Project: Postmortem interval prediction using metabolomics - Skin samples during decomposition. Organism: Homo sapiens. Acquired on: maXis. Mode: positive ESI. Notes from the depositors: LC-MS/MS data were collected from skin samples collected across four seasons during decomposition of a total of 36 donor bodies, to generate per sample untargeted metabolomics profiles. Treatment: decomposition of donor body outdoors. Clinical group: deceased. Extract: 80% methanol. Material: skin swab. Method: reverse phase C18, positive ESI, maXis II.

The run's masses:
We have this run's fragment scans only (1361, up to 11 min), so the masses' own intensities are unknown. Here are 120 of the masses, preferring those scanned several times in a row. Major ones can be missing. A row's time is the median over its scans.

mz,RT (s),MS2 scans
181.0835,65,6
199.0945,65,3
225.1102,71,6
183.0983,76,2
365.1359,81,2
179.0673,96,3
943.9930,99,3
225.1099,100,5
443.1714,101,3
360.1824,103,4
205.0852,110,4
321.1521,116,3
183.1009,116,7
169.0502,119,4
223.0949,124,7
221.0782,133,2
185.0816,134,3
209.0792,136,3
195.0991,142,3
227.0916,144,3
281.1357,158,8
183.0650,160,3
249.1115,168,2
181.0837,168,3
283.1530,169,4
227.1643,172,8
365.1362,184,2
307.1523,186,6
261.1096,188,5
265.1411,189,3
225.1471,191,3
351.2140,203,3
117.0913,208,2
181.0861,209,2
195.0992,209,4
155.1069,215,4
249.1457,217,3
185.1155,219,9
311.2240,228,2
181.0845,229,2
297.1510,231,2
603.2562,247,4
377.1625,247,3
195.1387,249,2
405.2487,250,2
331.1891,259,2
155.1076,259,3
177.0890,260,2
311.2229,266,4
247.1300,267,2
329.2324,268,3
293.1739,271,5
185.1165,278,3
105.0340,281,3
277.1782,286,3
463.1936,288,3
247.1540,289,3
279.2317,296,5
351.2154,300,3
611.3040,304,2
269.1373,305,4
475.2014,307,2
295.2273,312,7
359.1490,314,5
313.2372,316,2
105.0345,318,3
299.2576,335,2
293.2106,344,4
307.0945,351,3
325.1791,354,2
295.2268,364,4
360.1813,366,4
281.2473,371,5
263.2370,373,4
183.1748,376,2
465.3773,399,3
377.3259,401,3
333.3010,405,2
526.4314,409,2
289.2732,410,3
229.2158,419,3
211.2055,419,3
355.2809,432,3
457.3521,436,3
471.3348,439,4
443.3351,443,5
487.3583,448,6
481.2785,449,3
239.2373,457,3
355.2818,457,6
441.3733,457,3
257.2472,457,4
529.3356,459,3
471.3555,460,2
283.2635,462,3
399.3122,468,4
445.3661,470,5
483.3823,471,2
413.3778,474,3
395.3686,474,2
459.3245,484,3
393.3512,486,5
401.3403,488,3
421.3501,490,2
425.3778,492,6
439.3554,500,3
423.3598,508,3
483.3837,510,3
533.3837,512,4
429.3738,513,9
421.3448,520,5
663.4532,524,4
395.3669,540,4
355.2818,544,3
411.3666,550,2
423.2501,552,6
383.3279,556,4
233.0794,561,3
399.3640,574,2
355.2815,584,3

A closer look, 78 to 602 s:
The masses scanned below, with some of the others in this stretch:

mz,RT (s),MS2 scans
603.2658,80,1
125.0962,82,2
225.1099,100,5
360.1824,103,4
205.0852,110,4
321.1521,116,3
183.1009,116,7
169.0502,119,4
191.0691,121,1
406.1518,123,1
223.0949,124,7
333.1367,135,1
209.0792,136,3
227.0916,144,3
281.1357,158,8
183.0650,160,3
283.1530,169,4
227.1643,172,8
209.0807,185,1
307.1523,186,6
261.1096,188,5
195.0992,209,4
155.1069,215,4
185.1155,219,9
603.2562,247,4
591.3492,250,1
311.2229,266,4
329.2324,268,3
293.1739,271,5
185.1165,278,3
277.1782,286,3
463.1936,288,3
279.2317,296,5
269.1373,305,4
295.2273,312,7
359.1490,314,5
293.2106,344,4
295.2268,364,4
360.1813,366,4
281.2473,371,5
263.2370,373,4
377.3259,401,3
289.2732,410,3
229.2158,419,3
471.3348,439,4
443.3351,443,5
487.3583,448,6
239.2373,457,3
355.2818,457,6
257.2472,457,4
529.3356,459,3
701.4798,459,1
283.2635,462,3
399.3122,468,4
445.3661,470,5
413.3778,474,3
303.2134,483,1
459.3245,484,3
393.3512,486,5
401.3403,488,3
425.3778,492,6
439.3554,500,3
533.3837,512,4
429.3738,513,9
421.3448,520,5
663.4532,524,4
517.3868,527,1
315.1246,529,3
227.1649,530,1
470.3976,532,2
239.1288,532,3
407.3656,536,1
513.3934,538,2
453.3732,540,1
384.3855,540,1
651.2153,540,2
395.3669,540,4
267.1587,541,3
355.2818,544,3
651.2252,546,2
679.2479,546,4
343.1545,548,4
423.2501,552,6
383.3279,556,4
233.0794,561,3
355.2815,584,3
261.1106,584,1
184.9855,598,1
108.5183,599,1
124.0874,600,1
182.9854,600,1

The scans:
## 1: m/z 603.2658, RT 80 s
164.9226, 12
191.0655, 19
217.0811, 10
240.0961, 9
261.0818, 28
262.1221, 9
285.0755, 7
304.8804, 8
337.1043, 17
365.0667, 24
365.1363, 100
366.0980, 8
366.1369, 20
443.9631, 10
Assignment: Formula candidates: C32H40N2NaO8+ 0.18.

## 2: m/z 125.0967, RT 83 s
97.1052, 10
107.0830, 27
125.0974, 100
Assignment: The ion is C8H13O+. This scan alone may not settle the call.

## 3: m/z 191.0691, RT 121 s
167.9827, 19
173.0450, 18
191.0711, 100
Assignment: Best ion formula, uncertain: C11H11O3+. Another ion of the same compound would help confirm this.

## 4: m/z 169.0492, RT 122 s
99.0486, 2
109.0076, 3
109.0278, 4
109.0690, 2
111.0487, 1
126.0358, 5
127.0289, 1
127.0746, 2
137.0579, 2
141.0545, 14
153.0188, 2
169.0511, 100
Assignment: C8H9O4+; most likely C8H8O4 as [M+H]+. No structure assigned. Confidence 0.93.
Assigned peaks:
- 109.0278 C6H5O2+ loss of C2H4O2
- 141.0545 C7H9O3+ loss of CO
- 153.0188 C7H5O4+ loss of CH4
- 169.0511 C8H9O4+ precursor
Chance of each structure for C8H8O4 [M+H]+:
- (4-methoxy-6-oxocyclohexa-1,3-dien-1-yl) formate, COC1=CC=C(OC=O)C(=O)C1 12%
- 2,6-Dimethoxyquinone, COC1=CC(=O)C=C(OC)C1=O 12%
- (3-hydroxy-4-methoxyphenyl) formate, COc1ccc(OC=O)cc1O 4%
- other 72%

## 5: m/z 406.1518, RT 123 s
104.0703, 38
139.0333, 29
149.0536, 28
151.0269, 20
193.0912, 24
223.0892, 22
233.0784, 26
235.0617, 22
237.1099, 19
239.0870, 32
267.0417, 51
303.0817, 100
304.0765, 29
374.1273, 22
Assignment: Losses from the precursor: CH4O to 374.1273. Low-mass fragments fit 104.0703 C4H10NO2+.

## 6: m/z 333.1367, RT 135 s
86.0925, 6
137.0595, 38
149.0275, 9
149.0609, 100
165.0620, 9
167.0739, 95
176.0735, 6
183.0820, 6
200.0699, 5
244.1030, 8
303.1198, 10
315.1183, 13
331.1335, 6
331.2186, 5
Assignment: The ion at 167.0739 would be the monomer if this is a proton-bound dimer. Formula candidates: C16H21N4O2S+ 0.33.

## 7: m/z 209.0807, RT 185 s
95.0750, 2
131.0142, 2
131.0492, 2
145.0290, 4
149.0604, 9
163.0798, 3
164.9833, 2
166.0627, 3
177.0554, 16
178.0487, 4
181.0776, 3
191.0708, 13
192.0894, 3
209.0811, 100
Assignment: The ion is C11H13O4+. Confidence 1.00.
Assigned peaks:
- 131.0492 C9H7O+ loss of C2H6O3
- 145.0290 C9H5O2+
- 149.0604 C9H9O2+ loss of C2H4O2
- 177.0554 C10H9O3+ loss of CH4O
- 191.0708 C11H11O3+ loss of H2O
- 209.0811 C11H13O4+ precursor
Chance of each structure for C11H12O4 [M+H]+:
- Sinapaldehyde, COc1cc(C=CC=O)cc(OC)c1O 24%
- other 76%

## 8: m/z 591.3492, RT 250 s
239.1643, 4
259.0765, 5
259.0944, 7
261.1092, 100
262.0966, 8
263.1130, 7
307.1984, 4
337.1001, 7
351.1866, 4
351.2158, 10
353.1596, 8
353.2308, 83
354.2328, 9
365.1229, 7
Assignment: Formula candidates: C28H51N2O11+ 0.12.

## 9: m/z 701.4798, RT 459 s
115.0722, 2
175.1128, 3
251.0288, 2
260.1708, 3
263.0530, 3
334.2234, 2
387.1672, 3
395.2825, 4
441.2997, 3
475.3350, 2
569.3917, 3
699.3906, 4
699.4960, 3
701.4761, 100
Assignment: Formula C38H59F3N8O ([M+H]+), rings plus double bonds: 12. No structure assigned.
Assigned peaks:
- 175.1128 C12H15O+
- 263.0530 C12H6F3N4+
- 334.2234 C15H27F3N5+
- 387.1672 C22H22F3N2O+
- 701.4761 C38H60F3N8O+ precursor

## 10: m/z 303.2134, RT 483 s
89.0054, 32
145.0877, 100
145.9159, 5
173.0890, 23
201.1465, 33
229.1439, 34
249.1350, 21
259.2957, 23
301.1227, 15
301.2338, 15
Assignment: Formula candidates: C16H31O5+ 0.14.

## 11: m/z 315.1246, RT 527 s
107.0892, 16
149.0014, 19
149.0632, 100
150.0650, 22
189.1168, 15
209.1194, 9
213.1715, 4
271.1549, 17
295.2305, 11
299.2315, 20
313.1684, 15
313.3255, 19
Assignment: Best ion formula, uncertain: C18H19O5+. This scan alone may not settle the call. Some main peaks are unassigned, so the spectrum may be mixed.

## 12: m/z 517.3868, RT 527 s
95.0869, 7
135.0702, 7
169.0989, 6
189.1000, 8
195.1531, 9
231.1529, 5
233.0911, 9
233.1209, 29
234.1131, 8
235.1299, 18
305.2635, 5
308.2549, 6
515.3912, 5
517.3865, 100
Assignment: The ion is C30H54NaO5+. This scan alone may not settle the call.

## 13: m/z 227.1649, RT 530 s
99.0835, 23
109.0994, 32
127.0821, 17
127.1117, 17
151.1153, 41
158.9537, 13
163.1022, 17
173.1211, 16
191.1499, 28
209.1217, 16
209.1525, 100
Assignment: Best ion formula, uncertain: C13H23O3+. Some main peaks are unassigned, so the spectrum may be mixed.

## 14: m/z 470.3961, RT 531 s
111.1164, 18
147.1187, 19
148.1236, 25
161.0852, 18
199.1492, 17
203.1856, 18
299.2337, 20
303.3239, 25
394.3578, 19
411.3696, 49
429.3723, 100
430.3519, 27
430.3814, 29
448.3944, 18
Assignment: Low-mass fragments fit 111.1164 C8H15+.

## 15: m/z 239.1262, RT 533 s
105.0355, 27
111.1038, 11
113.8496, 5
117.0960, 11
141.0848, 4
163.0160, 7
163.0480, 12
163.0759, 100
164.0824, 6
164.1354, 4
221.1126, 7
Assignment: C13H19O4+; most likely C13H18O4 as [M+H]+. No structure assigned. This scan alone may not settle the call. Confidence 0.93.
Assigned peaks:
- 163.0759 C10H11O2+ loss of C3H8O2
Chance of each structure for C13H18O4 [M+H]+:
- 1-(2-hydroxypropoxy)propan-2-yl benzoate, CC(O)COCC(C)OC(=O)c1ccccc1 17%
- 1-(1-hydroxypropan-2-yloxy)propan-2-yl benzoate, CC(CO)OCC(C)OC(=O)c1ccccc1 8%
- 2-(2-hydroxypropoxy)propyl benzoate, CC(O)COC(C)COC(=O)c1ccccc1 8%
- 3-(3-hydroxypropoxy)propyl benzoate, O=C(OCCCOCCCO)c1ccccc1 5%
- 2-(1-hydroxypropan-2-yloxy)propyl benzoate, CC(CO)OC(C)COC(=O)c1ccccc1 4%
- other 58%

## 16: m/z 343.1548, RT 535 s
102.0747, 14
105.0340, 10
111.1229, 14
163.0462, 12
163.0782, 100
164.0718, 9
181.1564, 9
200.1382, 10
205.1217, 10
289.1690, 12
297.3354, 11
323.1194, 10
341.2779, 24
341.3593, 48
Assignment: Best ion formula, uncertain: C20H23O5+. Some main peaks are unassigned, so the spectrum may be mixed.

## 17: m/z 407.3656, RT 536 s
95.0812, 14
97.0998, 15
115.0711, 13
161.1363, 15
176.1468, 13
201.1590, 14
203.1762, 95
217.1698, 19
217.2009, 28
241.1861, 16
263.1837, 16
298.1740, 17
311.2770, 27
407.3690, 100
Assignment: Best ion formula, uncertain: C30H47+. This scan alone may not settle the call. Some main peaks are unassigned, so the spectrum may be mixed.

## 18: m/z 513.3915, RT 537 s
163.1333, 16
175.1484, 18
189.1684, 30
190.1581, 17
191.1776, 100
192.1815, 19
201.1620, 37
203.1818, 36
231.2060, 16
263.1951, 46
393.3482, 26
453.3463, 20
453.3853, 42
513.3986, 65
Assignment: The ion is C33H53O4+. Confidence 0.92.
Assigned peaks:
- 163.1333 C8H19O3+
- 175.1484 C13H19+
- 191.1776 C14H23+
- 201.1620 C15H21+
- 203.1818 C15H23+
- 393.3482 C29H45+
Chance of each structure for C33H52O4 [M+H]+:
- COC(=O)C12CCC(C)(C)CC1C1=CCC3C4(C)CCC(OC(C)=O)C(C)(C)C4CCC3(C)C1(C)CC2 19%
- COC(=O)C12CCC(C)C(C)C1C1=CCC3C4(C)CCC(OC(C)=O)C(C)(C)C4CCC3(C)C1(C)CC2 12%
- other 69%

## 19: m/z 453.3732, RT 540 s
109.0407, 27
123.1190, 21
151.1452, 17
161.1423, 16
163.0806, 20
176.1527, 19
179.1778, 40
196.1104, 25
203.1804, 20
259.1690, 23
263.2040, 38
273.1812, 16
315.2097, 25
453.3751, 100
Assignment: The ion is C31H49O2+. This scan alone may not settle the call. Some main peaks are unassigned, so the spectrum may be mixed.

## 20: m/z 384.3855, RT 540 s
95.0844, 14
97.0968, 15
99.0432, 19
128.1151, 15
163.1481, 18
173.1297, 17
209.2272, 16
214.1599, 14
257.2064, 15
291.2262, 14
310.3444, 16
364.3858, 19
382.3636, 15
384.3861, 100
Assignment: Best ion formula, uncertain: C24H50NO2+. This scan alone may not settle the call.

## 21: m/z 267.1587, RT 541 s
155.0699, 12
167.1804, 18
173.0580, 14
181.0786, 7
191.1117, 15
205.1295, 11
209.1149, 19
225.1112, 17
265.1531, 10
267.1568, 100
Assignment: Best ion formula, uncertain: C13H24NaO4+. This scan alone may not settle the call. Confidence 0.67.
Assigned peaks:
- 155.0699 C8H11O3+
- 209.1149 C10H18NaO3+ loss of C3H6O
- 225.1112 C10H18NaO4+ loss of C3H6
Chance of each structure for C13H24O4 [M+Na]+:
- 7-Megastigmene-3,5,6,9-tetraol, CC(O)C=CC1(O)C(C)(C)CC(O)CC1(C)O 30%
- other 70%

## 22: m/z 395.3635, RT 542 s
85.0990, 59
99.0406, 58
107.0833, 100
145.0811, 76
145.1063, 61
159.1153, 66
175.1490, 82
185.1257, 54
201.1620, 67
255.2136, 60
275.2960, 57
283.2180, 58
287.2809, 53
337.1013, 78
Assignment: Best ion formula, uncertain: C29H47+. This scan alone may not settle the call. Some main peaks are unassigned, so the spectrum may be mixed.

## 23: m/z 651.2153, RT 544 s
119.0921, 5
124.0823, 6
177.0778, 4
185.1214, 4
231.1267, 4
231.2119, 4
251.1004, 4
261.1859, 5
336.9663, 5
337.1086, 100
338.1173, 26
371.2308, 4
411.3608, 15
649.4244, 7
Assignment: The ion is C36H36NaO10+. This scan alone may not settle the call. Confidence 0.94.
Assigned peaks:
- 177.0778 C7H13O5+
- 231.2119 C17H27+
- 261.1859 C17H25O2+

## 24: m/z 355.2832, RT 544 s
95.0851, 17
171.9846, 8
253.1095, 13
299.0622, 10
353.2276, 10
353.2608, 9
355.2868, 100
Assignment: Best ion formula, uncertain: C21H39O4+.

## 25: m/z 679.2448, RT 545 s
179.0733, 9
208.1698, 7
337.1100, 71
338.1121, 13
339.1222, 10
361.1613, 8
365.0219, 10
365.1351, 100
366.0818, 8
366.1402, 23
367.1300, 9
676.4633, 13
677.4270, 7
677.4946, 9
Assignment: Best ion formula, uncertain: C35H35N8O5S+. Confidence 0.57.
Assigned peaks:
- 179.0733 C7H15O3S+
- 208.1698 C13H22NO+
Chance of each structure for C35H34N8O5S [M+H]+:
- [C-]#[N+]C(=Cc1cc2c(s1)-c1ccc(N(C)CCOC(=O)NCc3ccc(COc4nc(N)nc5nc[nH]c45)cc3)cc1C2(C)C)C(=O)OC 20%
- COC(=O)C(C#N)=Cc1cc2c(s1)-c1ccc(N(C)CCOC(=O)NCc3ccc(COc4nc(N)nc5nc[nH]c45)cc3)cc1C2(C)C 6%
- other 74%

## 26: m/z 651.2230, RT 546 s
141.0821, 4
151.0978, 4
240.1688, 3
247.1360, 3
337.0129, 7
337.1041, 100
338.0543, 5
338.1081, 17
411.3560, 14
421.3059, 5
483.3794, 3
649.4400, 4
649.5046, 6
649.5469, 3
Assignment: The ion is C36H36NaO10+. This scan alone may not settle the call. Confidence 0.93.

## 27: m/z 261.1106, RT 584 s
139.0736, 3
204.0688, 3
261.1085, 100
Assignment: C13H18NaO4+; most likely C13H18O4 as [M+Na]+. No structure assigned. Another ion of the same compound would help confirm this. Confidence 0.91.

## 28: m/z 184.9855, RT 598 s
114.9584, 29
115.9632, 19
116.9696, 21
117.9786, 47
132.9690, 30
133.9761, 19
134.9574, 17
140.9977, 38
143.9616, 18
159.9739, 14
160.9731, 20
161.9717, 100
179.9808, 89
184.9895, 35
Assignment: Likely inorganic or metal-containing ion. Confidence 0.80.

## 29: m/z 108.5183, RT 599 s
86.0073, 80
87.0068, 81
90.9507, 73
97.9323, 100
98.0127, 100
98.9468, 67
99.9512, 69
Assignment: Likely inorganic or metal-containing ion. This scan alone may not settle the call. Confidence 0.71.

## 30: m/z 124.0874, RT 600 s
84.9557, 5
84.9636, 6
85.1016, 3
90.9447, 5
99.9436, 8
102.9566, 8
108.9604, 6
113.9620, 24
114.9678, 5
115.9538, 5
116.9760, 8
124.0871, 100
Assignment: Best ion formula, uncertain: C6H10N3+. This scan alone may not settle the call.

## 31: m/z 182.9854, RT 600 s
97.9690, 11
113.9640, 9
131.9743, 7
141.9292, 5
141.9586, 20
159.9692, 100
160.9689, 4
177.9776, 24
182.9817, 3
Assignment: Likely inorganic or metal-containing ion. Confidence 0.80.

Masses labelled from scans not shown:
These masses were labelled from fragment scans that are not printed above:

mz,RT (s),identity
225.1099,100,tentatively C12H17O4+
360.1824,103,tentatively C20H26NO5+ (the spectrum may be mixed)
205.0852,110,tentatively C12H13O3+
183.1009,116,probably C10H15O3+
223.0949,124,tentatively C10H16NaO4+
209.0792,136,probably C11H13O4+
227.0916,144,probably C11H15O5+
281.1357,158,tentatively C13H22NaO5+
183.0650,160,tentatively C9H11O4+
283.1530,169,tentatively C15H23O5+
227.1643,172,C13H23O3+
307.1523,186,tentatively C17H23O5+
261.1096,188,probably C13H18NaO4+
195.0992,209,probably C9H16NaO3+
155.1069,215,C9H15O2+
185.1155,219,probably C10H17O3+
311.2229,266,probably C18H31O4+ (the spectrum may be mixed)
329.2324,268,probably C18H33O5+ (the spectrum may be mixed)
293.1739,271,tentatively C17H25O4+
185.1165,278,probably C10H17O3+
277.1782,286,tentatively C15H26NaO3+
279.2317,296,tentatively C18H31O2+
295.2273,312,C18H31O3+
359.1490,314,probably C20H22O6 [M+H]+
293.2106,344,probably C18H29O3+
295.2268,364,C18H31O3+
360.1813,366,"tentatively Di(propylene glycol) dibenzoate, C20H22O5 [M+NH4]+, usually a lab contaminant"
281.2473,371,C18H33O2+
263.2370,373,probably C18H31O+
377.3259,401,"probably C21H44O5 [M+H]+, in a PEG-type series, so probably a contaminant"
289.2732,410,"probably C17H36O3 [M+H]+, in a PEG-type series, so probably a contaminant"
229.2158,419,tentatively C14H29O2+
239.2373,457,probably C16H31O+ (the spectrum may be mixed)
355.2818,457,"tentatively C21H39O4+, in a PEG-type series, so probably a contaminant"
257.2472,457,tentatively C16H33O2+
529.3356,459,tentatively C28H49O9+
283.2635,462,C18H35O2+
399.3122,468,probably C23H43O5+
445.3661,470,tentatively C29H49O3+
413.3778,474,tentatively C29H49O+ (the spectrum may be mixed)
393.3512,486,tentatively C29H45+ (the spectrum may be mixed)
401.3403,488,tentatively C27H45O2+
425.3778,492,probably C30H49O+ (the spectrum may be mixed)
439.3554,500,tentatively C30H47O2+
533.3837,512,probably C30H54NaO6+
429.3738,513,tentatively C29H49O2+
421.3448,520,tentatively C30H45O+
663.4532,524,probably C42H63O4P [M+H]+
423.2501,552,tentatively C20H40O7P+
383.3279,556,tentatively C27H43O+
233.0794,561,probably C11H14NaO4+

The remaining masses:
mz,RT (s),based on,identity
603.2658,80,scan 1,unassigned
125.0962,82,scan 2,probably C8H13O+
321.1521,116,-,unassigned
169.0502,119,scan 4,probably C8H8O4 [M+H]+
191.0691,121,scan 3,tentatively C11H11O3+
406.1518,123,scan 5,unassigned
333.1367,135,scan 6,unassigned
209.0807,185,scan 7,C11H13O4+
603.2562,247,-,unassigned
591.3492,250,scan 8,unassigned
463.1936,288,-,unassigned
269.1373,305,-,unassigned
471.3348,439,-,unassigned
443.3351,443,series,"probably a PEG-type polymer or detergent, in a series 44.026 Da apart in neutral mass"
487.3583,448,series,"probably a PEG-type polymer or detergent, in a series 44.026 Da apart in neutral mass"
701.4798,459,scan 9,probably C38H59F3N8O [M+H]+
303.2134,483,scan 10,unassigned
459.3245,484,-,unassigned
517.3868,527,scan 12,probably C30H54NaO5+
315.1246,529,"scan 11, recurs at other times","tentatively C18H19O5+ (the spectrum may be mixed) (perhaps background, or a peak's tail)"
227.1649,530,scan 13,tentatively C13H23O3+ (the spectrum may be mixed)
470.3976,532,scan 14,unassigned
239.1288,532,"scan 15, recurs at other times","probably C13H18O4 [M+H]+ (perhaps background, or a peak's tail)"
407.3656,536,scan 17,tentatively C30H47+ (the spectrum may be mixed)
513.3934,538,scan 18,C33H53O4+
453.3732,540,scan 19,probably C31H49O2+ (the spectrum may be mixed)
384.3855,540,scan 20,tentatively C24H50NO2+
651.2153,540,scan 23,probably C36H36NaO10+
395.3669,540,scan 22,tentatively C29H47+ (the spectrum may be mixed)
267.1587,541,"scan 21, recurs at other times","tentatively C13H24NaO4+ (perhaps background, or a peak's tail)"
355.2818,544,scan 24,tentatively C21H39O4+
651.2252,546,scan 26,probably C36H36NaO10+
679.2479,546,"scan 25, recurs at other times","tentatively C35H35N8O5S+ (perhaps background, or a peak's tail)"
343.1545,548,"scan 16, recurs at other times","tentatively C20H23O5+ (the spectrum may be mixed) (perhaps background, or a peak's tail)"
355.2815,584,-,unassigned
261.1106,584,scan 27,probably C13H18O4 [M+Na]+
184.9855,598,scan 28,probably an inorganic or metal-containing ion
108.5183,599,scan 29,probably an inorganic or metal-containing ion
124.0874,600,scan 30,tentatively C6H10N3+
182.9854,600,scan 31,probably an inorganic or metal-containing ion